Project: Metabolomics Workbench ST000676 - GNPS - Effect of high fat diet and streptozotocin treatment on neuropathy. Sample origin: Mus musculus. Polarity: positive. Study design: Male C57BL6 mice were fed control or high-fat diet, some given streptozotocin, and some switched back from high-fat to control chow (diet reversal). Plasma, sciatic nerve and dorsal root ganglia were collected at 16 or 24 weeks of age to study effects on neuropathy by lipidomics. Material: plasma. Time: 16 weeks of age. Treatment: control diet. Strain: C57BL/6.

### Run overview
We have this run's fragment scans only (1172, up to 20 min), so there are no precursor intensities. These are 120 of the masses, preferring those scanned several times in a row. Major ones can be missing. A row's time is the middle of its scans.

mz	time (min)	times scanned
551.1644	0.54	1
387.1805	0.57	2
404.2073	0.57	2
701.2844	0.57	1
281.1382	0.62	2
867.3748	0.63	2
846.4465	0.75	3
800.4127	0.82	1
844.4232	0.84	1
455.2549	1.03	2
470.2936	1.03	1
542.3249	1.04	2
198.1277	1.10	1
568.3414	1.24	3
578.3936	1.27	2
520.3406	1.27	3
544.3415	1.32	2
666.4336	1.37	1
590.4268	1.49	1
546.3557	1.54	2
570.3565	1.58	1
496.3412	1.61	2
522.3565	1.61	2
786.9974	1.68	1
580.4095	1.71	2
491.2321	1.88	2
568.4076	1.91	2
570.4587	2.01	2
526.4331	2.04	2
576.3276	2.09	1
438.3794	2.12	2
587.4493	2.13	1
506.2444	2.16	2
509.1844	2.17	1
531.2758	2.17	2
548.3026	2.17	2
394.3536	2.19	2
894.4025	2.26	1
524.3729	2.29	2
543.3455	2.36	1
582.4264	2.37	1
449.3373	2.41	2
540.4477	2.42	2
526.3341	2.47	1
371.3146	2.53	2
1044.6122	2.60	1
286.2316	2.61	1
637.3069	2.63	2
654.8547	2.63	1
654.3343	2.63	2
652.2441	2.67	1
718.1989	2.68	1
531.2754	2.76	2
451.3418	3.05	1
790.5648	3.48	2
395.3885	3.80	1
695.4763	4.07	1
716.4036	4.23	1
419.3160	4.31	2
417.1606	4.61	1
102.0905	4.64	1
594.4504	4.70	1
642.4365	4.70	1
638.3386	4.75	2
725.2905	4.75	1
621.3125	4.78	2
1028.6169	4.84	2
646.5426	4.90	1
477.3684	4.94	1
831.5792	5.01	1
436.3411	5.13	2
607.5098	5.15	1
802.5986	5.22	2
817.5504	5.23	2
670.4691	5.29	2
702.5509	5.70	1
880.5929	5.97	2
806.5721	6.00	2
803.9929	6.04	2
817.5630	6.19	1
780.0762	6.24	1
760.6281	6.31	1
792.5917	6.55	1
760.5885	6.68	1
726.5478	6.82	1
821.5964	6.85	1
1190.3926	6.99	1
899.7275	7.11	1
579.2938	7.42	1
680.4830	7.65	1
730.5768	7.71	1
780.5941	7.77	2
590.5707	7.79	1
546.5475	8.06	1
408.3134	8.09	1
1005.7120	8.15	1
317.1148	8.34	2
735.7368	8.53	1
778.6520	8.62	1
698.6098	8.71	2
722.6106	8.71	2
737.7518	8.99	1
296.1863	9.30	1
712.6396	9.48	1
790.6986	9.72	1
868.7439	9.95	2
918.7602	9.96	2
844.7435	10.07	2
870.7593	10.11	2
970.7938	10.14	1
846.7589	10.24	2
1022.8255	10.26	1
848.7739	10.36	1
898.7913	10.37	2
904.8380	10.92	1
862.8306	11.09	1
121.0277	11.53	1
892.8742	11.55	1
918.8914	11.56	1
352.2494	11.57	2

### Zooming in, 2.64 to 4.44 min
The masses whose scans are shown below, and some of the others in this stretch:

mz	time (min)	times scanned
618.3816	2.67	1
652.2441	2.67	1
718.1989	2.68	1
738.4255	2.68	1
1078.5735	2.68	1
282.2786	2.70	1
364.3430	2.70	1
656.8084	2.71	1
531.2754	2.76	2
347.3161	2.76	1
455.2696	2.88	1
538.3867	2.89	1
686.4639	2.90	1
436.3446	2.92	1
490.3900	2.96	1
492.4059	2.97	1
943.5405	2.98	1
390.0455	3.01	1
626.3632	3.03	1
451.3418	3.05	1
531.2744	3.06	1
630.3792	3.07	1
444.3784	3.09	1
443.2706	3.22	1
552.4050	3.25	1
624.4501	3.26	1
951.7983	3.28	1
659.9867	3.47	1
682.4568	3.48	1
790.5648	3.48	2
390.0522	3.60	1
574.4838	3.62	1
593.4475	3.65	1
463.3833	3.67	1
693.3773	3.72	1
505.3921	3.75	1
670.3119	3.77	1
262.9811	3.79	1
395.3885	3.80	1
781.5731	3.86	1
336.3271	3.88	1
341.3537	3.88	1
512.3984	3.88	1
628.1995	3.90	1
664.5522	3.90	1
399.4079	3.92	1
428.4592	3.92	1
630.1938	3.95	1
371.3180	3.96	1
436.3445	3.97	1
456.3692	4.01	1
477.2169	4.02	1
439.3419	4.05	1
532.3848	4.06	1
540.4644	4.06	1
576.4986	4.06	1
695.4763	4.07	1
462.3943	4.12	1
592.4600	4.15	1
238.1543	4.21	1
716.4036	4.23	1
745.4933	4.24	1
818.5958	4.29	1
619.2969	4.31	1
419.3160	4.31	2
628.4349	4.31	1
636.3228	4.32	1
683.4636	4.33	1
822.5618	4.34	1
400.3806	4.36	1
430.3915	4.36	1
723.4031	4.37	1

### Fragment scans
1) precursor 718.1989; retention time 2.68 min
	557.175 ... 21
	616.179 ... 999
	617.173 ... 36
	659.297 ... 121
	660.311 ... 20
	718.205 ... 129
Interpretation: Formula candidates: C33H36NO17+ 0.14.

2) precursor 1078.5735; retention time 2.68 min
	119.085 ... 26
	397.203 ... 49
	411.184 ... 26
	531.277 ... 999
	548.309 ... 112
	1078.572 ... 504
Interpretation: Ion formula probably C66H80NO12+. This ion alone may not settle the call. Some main peaks are unassigned, so the spectrum may be mixed.

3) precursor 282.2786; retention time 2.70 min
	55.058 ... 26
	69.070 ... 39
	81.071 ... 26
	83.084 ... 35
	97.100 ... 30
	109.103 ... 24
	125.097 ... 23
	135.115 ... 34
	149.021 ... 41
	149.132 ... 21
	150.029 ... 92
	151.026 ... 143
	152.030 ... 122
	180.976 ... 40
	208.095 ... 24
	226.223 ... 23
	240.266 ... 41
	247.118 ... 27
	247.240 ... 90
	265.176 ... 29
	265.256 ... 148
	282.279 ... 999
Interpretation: Ion formula probably C18H36NO+.

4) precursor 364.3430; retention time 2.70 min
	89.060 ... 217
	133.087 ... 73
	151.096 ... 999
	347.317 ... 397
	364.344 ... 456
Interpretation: [M+NH4]+ of C20H42O4; probably 2-[2-(2-tetradecoxyethoxy)ethoxy]ethanol, CCCCCCCCCCCCCCOCCOCCOCCO or a near isomer. Estimated probability 0.72. Class: Organooxygen compounds.
Assigned peaks:
364.344: precursor
347.317: C20H43O4+ (loss of NH3)
151.096: C6H15O4+

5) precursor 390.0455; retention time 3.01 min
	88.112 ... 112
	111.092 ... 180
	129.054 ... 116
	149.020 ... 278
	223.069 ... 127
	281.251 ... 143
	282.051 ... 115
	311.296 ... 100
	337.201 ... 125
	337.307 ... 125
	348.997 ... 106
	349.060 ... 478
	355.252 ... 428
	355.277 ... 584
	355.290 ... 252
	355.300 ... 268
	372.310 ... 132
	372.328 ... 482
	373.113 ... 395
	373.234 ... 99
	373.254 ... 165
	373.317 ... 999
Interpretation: Fragments with one fitting formula: 111.092 C6H11N2+, 88.112 C5H14N+.

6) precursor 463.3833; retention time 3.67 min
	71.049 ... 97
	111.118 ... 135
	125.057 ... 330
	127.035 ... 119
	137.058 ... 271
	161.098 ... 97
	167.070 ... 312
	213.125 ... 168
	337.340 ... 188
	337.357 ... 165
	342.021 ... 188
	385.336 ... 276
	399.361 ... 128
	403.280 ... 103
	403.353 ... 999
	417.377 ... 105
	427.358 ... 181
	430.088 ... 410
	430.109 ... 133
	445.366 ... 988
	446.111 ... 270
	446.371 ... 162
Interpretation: Mass differences fit 2 H2O to 427.358, CH2O2 to 417.377, C6H6 to 385.336. Fragments with one fitting formula: 111.118 C8H15+.

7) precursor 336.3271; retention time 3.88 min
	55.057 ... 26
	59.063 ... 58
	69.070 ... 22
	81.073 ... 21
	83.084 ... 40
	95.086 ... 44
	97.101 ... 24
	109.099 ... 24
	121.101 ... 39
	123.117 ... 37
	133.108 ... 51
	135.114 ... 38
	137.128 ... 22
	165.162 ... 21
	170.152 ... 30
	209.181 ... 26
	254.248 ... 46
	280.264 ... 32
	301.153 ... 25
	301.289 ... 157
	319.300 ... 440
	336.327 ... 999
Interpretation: Ion formula probably C22H42NO+. Estimated probability 0.80.
Assigned peaks:
336.327: precursor
319.300: C22H39O+ (loss of NH3)
301.289: C22H37+ (loss of H2O + NH3)
280.264: C18H34NO+ (loss of C4H8)
254.248: C16H32NO+ (loss of C6H10)
170.152: C10H20NO+
165.162: C12H21+
123.117: C9H15+
121.101: C9H13+
97.101: C7H13+
95.086: C7H11+
83.084: C6H11+
69.070: C5H9+

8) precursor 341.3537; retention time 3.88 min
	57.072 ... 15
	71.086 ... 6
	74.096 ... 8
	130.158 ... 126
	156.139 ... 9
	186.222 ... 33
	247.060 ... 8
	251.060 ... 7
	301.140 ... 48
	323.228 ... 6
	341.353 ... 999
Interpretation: Tentatively 1,1-dibutyl-3-dodecylurea, CCCCCCCCCCCCNC(=O)N(CCCC)CCCC or a related isomer (C21H44N2O, [M+H]+). Estimated probability 0.59. Class: Organic carbonic acids and derivatives.
Assigned peaks:
341.353: precursor
186.222: C12H28N+
156.139: C9H18NO+
130.158: C8H20N+
74.096: C4H12N+
71.086: C5H11+

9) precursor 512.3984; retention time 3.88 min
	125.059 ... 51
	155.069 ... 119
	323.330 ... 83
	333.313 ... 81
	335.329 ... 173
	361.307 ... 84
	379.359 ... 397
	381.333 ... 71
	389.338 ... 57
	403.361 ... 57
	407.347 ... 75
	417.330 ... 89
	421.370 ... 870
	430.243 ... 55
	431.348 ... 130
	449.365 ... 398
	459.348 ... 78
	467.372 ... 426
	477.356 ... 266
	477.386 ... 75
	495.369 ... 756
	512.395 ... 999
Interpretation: Likely formula C29H50O6 ([M+NH4]+, ion C29H54NO6+). Estimated probability 0.88.
Assigned peaks:
512.395: precursor
495.369: C29H51O6+ (loss of NH3)
477.356: C29H49O5+ (loss of H2O + NH3)
467.372: C28H51O5+ (loss of CH3NO)
459.348: C29H47O4+ (loss of 2 H2O + NH3)
449.365: C28H49O4+ (loss of CH5NO2)
431.348: C28H47O3+
421.370: C27H49O3+ (loss of C2H5NO3)
389.338: C26H45O2+
381.333: C24H45O3+
379.359: C25H47O2+
361.307: C24H41O2+
335.329: C23H43O+
333.313: C23H41O+
323.330: C22H43O+
155.069: C8H11O3+
125.059: C7H9O2+

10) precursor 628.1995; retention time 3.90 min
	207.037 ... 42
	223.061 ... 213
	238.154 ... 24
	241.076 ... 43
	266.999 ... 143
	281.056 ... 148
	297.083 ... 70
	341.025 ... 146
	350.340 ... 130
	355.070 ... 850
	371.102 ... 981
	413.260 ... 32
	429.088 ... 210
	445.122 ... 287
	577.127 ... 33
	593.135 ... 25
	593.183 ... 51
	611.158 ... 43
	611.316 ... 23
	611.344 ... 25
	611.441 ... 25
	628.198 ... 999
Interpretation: Likely siloxane background ion. Estimated probability 0.95.

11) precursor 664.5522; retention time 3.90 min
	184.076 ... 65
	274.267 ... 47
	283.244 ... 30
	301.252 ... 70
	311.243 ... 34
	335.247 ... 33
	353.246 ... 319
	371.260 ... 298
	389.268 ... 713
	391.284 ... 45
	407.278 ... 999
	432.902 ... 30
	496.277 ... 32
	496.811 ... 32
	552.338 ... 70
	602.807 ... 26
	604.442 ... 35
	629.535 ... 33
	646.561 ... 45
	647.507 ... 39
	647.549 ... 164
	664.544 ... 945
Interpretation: Ion formula probably C40H74NO6+. Estimated probability 0.59.
Assigned peaks:
664.544: precursor
407.278: C24H39O5+
391.284: C24H39O4+
353.246: C24H33O2+
301.252: C21H33O+
184.076: C12H10NO+

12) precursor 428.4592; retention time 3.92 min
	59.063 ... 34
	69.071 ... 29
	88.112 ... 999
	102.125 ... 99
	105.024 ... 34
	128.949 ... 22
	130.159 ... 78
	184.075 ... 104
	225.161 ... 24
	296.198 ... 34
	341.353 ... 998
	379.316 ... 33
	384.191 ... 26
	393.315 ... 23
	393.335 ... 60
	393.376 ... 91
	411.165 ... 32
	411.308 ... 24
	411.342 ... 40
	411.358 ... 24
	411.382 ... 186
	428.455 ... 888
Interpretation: Formula candidates: C26H58N3O+ 0.09. Fragments with one fitting formula: 130.159 C8H20N+, 88.112 C5H14N+.

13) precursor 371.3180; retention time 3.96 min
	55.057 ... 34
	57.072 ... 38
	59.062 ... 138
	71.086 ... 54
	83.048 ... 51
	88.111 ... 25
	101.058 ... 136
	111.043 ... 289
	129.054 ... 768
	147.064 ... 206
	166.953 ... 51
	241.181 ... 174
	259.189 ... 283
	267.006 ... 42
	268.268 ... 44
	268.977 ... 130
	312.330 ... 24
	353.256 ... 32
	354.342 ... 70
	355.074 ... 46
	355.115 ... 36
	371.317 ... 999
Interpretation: Likely formula C22H42O4 ([M+H]+, ion C22H43O4+). Estimated probability 0.97. Class: Fatty Acyls.
Assigned peaks:
371.317: precursor
259.189: C14H27O4+
241.181: C14H25O3+
147.064: C6H11O4+
129.054: C6H9O3+
111.043: C6H7O2+
101.058: C5H9O2+
83.048: C5H7O+
71.086: C5H11+

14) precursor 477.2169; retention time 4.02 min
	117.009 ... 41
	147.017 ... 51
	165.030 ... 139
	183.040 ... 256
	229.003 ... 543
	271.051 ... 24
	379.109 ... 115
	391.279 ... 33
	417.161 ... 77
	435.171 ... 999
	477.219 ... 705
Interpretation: Ion formula probably C22H39O7P2+. Estimated probability 0.74. Class: Benzene and substituted derivatives.
Assigned peaks:
477.219: precursor
435.171: C19H33O7P2+ (loss of C3H6)
417.161: C19H31O6P2+ (loss of C3H8O)
379.109: C15H25O7P2+ (loss of C7H14)
165.030: C5H10O4P+

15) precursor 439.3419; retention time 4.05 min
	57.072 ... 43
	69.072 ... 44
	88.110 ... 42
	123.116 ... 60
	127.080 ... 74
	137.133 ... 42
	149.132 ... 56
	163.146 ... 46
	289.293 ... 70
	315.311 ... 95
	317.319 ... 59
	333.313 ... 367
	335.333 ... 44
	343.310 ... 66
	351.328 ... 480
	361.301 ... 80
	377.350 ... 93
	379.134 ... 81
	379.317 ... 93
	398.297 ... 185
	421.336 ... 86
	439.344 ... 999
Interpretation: Likely formula C26H46O5 ([M+H]+, ion C26H47O5+). A better scan would help confirm this. Estimated probability 0.86.
Assigned peaks:
439.344: precursor
379.317: C24H43O3+ (loss of C2H4O2)
351.328: C23H43O2+ (loss of C3H4O3)
335.333: C23H43O+
333.313: C23H41O+
317.319: C23H41+
149.132: C11H17+
137.133: C10H17+
123.116: C9H15+
Structure candidates for C26H46O5 [M+H]+, most likely first:
37% CCCCCCCCCCCCCCCCCC=C1CC(CO)(COC(C)=O)OC1=O
63% something else

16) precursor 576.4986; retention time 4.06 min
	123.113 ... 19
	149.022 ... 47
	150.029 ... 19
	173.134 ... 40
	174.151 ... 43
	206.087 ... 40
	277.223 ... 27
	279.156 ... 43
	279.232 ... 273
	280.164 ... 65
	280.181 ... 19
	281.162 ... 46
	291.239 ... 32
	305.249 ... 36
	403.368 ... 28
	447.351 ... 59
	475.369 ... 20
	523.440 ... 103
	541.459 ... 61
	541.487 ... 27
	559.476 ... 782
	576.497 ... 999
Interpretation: The ion is C36H66NO4+. A better scan would help confirm this.

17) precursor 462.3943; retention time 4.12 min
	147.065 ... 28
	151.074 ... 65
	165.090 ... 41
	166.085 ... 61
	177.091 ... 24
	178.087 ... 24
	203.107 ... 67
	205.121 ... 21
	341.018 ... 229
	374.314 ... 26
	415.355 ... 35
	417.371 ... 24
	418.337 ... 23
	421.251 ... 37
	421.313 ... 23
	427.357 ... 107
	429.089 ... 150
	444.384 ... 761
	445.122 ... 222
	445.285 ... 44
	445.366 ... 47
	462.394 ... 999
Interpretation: The ion is C29H52NO3+. A better scan would help confirm this. Estimated probability 0.96.
Assigned peaks:
462.394: precursor
445.366: C29H49O3+ (loss of NH3)
444.384: C29H50NO2+ (loss of H2O)
427.357: C29H47O2+ (loss of H2O + NH3)
415.355: C28H47O2+ (loss of CH5NO)
203.107: C13H15O2+
166.085: C9H12NO2+
165.090: C10H13O2+
151.074: C9H11O2+

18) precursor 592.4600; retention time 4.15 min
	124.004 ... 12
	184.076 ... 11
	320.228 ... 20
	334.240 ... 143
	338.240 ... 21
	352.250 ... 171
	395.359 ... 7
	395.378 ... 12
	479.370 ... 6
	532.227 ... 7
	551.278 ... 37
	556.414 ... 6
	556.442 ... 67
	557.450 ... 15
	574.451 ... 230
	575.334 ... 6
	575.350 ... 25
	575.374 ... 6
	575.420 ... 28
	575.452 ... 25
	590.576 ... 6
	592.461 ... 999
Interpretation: Tentatively CC(C)CCCCCCCCCCCC(O)C(CS(=O)(=O)O)NC(=O)C(O)CCCCCCCCCCC(C)C or a related isomer (C32H65NO6S, [M+H]+). Estimated probability 0.52. Class: Fatty Acyls.
Assigned peaks:
592.461: precursor
574.451: C32H64NO5S+ (loss of H2O)
556.442: C32H62NO4S+ (loss of 2 H2O)
352.250: C17H38NO4S+
334.240: C17H36NO3S+
Structure candidates for C32H65NO6S [M+H]+, most likely first:
40% CC(C)CCCCCCCCCCCC(O)C(CS(=O)(=O)O)NC(=O)C(O)CCCCCCCCCCC(C)C
10% CCCCCCCCCCCCCCC(O)C(CS(=O)(=O)O)NC(=O)C(O)CCCCCCCCCCCCC
50% something else

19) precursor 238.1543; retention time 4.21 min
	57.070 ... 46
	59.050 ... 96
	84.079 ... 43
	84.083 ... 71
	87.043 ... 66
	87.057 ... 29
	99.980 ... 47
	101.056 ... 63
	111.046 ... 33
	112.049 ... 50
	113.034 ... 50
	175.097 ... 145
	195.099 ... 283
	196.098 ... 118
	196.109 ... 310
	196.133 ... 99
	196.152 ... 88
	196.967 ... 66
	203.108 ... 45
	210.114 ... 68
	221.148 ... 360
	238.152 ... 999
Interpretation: Fragments with one fitting formula: 87.043 C4H7O2+, 59.050 C3H7O+, 57.070 C4H9+.

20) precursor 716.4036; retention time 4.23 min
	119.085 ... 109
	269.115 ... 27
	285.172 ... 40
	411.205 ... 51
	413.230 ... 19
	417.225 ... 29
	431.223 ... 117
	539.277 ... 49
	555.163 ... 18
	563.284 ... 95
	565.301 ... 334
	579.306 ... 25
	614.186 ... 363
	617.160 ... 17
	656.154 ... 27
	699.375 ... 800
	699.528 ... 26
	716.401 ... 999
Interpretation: Mass differences fit NH3 to 699.375. Fragments with one fitting formula: 119.085 C9H11+.

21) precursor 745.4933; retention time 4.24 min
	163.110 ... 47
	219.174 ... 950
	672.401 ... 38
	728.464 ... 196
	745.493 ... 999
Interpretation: Tentatively CC(C)(C)c1cc(Cn2c(=O)n(Cc3cc(C(C)(C)C)c(O)c(C(C)(C)C)c3)c(=O)n(Cc3cc(C(C)(C)C)c(O)c(C(C)(C)C)c3)c2=O)ccc1O (C44H61N3O6, [M+NH4]+). Estimated probability 0.67. Class: Benzene and substituted derivatives.
Assigned peaks:
745.493: precursor
728.464: C44H62N3O6+ (loss of NH3)
672.401: C40H54N3O6+ (loss of C4H11N)
219.174: C15H23O+
Structure candidates for C44H61N3O6 [M+NH4]+, most likely first:
67% CC(C)(C)c1cc(Cn2c(=O)n(Cc3cc(C(C)(C)C)c(O)c(C(C)(C)C)c3)c(=O)n(Cc3cc(C(C)(C)C)c(O)c(C(C)(C)C)c3)c2=O)ccc1O
33% something else

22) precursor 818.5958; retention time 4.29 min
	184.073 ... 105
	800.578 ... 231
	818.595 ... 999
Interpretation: Ion formula probably C44H85NO10P+. Estimated probability 0.58. Class: Glycerophospholipids.
Assigned peaks:
818.595: precursor
800.578: C44H83NO9P+ (loss of H2O)
184.073: C5H15NO4P+

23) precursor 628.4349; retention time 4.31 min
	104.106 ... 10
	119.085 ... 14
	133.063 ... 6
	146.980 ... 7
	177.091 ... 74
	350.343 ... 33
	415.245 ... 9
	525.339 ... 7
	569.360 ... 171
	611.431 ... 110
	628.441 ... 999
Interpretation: Mass differences fit C3H9N to 569.360. Fragments with one fitting formula: 104.106 C5H14NO+.

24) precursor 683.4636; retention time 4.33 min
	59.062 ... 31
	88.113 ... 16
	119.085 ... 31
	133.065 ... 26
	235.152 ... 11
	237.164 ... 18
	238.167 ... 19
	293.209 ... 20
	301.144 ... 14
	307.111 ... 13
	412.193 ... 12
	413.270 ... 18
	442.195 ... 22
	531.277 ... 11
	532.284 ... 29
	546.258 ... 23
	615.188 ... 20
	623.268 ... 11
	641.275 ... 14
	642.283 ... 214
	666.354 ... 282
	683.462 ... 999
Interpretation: Fragments with one fitting formula: 119.085 C9H11+, 88.113 C5H14N+.

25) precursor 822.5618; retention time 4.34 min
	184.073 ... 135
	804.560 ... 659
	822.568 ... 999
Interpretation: Ion formula probably C46H81NO9P+. A better scan would help confirm this.

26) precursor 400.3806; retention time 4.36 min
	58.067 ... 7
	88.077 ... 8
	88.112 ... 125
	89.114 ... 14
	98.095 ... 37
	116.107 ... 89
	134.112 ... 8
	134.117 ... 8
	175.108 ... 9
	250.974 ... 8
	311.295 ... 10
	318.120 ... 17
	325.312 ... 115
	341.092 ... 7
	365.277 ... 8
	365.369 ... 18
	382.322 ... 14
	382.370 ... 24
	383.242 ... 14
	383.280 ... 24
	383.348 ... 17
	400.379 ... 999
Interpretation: Likely formula C24H49NO3 ([M+H]+, ion C24H50NO3+). Estimated probability 0.91. Class: Fatty Acyls.
Assigned peaks:
400.379: precursor
383.348: C24H47O3+ (loss of NH3)
382.370: C24H48NO2+ (loss of H2O)
311.295: C20H39O2+ (loss of C4H11NO)
134.117: C6H16NO2+
116.107: C6H14NO+
98.095: C6H12N+
88.112: C5H14N+
88.077: C4H10NO+
Structure candidates for C24H49NO3 [M+H]+, most likely first:
10% N,N-bis(3-hydroxypropyl)octadecanamide, CCCCCCCCCCCCCCCCCC(=O)N(CCCO)CCCO
4% N,N-bis(2-hydroxypropyl)octadecanamide, CCCCCCCCCCCCCCCCCC(=O)N(CC(C)O)CC(C)O
86% something else

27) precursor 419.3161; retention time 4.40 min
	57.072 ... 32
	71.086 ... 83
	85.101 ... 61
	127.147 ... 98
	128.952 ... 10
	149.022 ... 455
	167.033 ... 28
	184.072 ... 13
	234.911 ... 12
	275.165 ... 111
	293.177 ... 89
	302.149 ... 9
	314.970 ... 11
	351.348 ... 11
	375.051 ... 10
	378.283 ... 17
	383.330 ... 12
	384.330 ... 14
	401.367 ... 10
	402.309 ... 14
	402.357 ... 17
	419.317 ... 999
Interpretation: [M+H]+ of C26H42O4; probably Diisononyl phthalate, CC(C)CCCCCCOC(=O)c1ccccc1C(=O)OCCCCCCC(C)C or a near isomer. Estimated probability 0.75. Class: Benzene and substituted derivatives.
Assigned peaks:
419.317: precursor
275.165: C17H23O3+
167.033: C8H7O4+
149.022: C8H5O3+
127.147: C9H19+
85.101: C6H13+
71.086: C5H11+

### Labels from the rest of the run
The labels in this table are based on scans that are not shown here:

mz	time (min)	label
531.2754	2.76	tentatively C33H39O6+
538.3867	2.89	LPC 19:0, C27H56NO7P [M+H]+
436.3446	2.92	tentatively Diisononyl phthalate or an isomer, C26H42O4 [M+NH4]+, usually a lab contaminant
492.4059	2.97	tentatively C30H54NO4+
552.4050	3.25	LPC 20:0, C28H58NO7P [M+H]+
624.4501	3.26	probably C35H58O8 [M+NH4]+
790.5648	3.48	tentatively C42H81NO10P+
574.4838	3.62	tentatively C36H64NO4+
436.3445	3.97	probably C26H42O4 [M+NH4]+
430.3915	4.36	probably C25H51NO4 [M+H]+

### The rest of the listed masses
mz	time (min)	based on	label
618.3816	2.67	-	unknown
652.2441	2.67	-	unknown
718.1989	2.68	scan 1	unknown
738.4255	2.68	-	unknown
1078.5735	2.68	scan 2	tentatively C66H80NO12+ (the spectrum may be mixed)
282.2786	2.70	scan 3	tentatively C18H36NO+
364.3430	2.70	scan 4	likely 2-[2-(2-tetradecoxyethoxy)ethoxy]ethanol or an isomer, C20H42O4 [M+NH4]+, usually a lab contaminant
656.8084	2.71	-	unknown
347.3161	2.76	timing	probably [M+H]+ of the molecule that gives 364.3430 (likely 2-[2-(2-tetradecoxyethoxy)ethoxy]ethanol or an isomer), usually a lab contaminant
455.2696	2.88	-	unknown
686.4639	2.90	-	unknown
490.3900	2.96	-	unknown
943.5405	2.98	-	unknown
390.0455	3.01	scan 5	unknown
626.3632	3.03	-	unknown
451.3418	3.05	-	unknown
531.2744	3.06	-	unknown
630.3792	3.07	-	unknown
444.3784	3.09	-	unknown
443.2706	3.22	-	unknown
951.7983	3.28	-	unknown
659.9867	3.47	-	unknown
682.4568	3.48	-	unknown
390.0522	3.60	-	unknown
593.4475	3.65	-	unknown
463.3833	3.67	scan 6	unknown
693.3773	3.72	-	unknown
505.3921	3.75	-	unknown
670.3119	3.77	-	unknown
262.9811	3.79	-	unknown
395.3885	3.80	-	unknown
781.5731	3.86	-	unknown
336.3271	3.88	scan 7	tentatively C22H42NO+
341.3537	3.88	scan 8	tentatively 1,1-dibutyl-3-dodecylurea or an isomer, C21H44N2O [M+H]+, usually a lab contaminant
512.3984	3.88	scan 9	probably C29H50O6 [M+NH4]+
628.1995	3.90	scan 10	probably a siloxane background ion
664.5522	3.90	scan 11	tentatively C40H74NO6+
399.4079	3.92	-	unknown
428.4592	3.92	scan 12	unknown
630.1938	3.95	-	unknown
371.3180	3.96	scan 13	probably C22H42O4 [M+H]+
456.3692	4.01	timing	probably [M+NH4]+ of the molecule that gives 439.3419 (C26H46O5)
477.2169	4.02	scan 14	tentatively C22H39O7P2+
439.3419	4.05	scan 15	probably C26H46O5 [M+H]+
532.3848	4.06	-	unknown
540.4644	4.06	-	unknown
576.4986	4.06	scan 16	probably C36H66NO4+
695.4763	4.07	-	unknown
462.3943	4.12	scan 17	probably C29H52NO3+
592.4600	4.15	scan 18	tentatively CC(C)CCCCCCCCCCCC(O)C(CS(=O)(=O)O)NC(=O)C(O)CCCCCCCCCCC(C)C or an isomer, C32H65NO6S [M+H]+
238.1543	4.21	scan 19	unknown
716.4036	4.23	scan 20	unknown
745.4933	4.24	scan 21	tentatively CC(C)(C)c1cc(Cn2c(=O)n(Cc3cc(C(C)(C)C)c(O)c(C(C)(C)C)c3)c(=O)n(Cc3cc(C(C)(C)C)c(O)c(C(C)(C)C)c3)c2=O)ccc1O, C44H61N3O6 [M+NH4]+, usually a lab contaminant
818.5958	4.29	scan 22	tentatively C44H85NO10P+
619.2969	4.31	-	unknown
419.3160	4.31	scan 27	likely Diisononyl phthalate or an isomer, C26H42O4 [M+H]+, usually a lab contaminant
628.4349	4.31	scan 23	unknown
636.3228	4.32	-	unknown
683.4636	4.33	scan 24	unknown
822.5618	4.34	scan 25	tentatively C46H81NO9P+
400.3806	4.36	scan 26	probably C24H49NO3 [M+H]+
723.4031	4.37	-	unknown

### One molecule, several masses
- At 2.70 min, 2 masses probably come from one molecule, likely 2-[2-(2-tetradecoxyethoxy)ethoxy]ethanol or an isomer (C20H42O4), usually a lab contaminant: 364.3430 [M+NH4]+ and 347.3161 [M+H]+.
- At 4.05 min, 2 masses probably come from one molecule, C26H46O5: 439.3419 [M+H]+ and 456.3692 [M+NH4]+.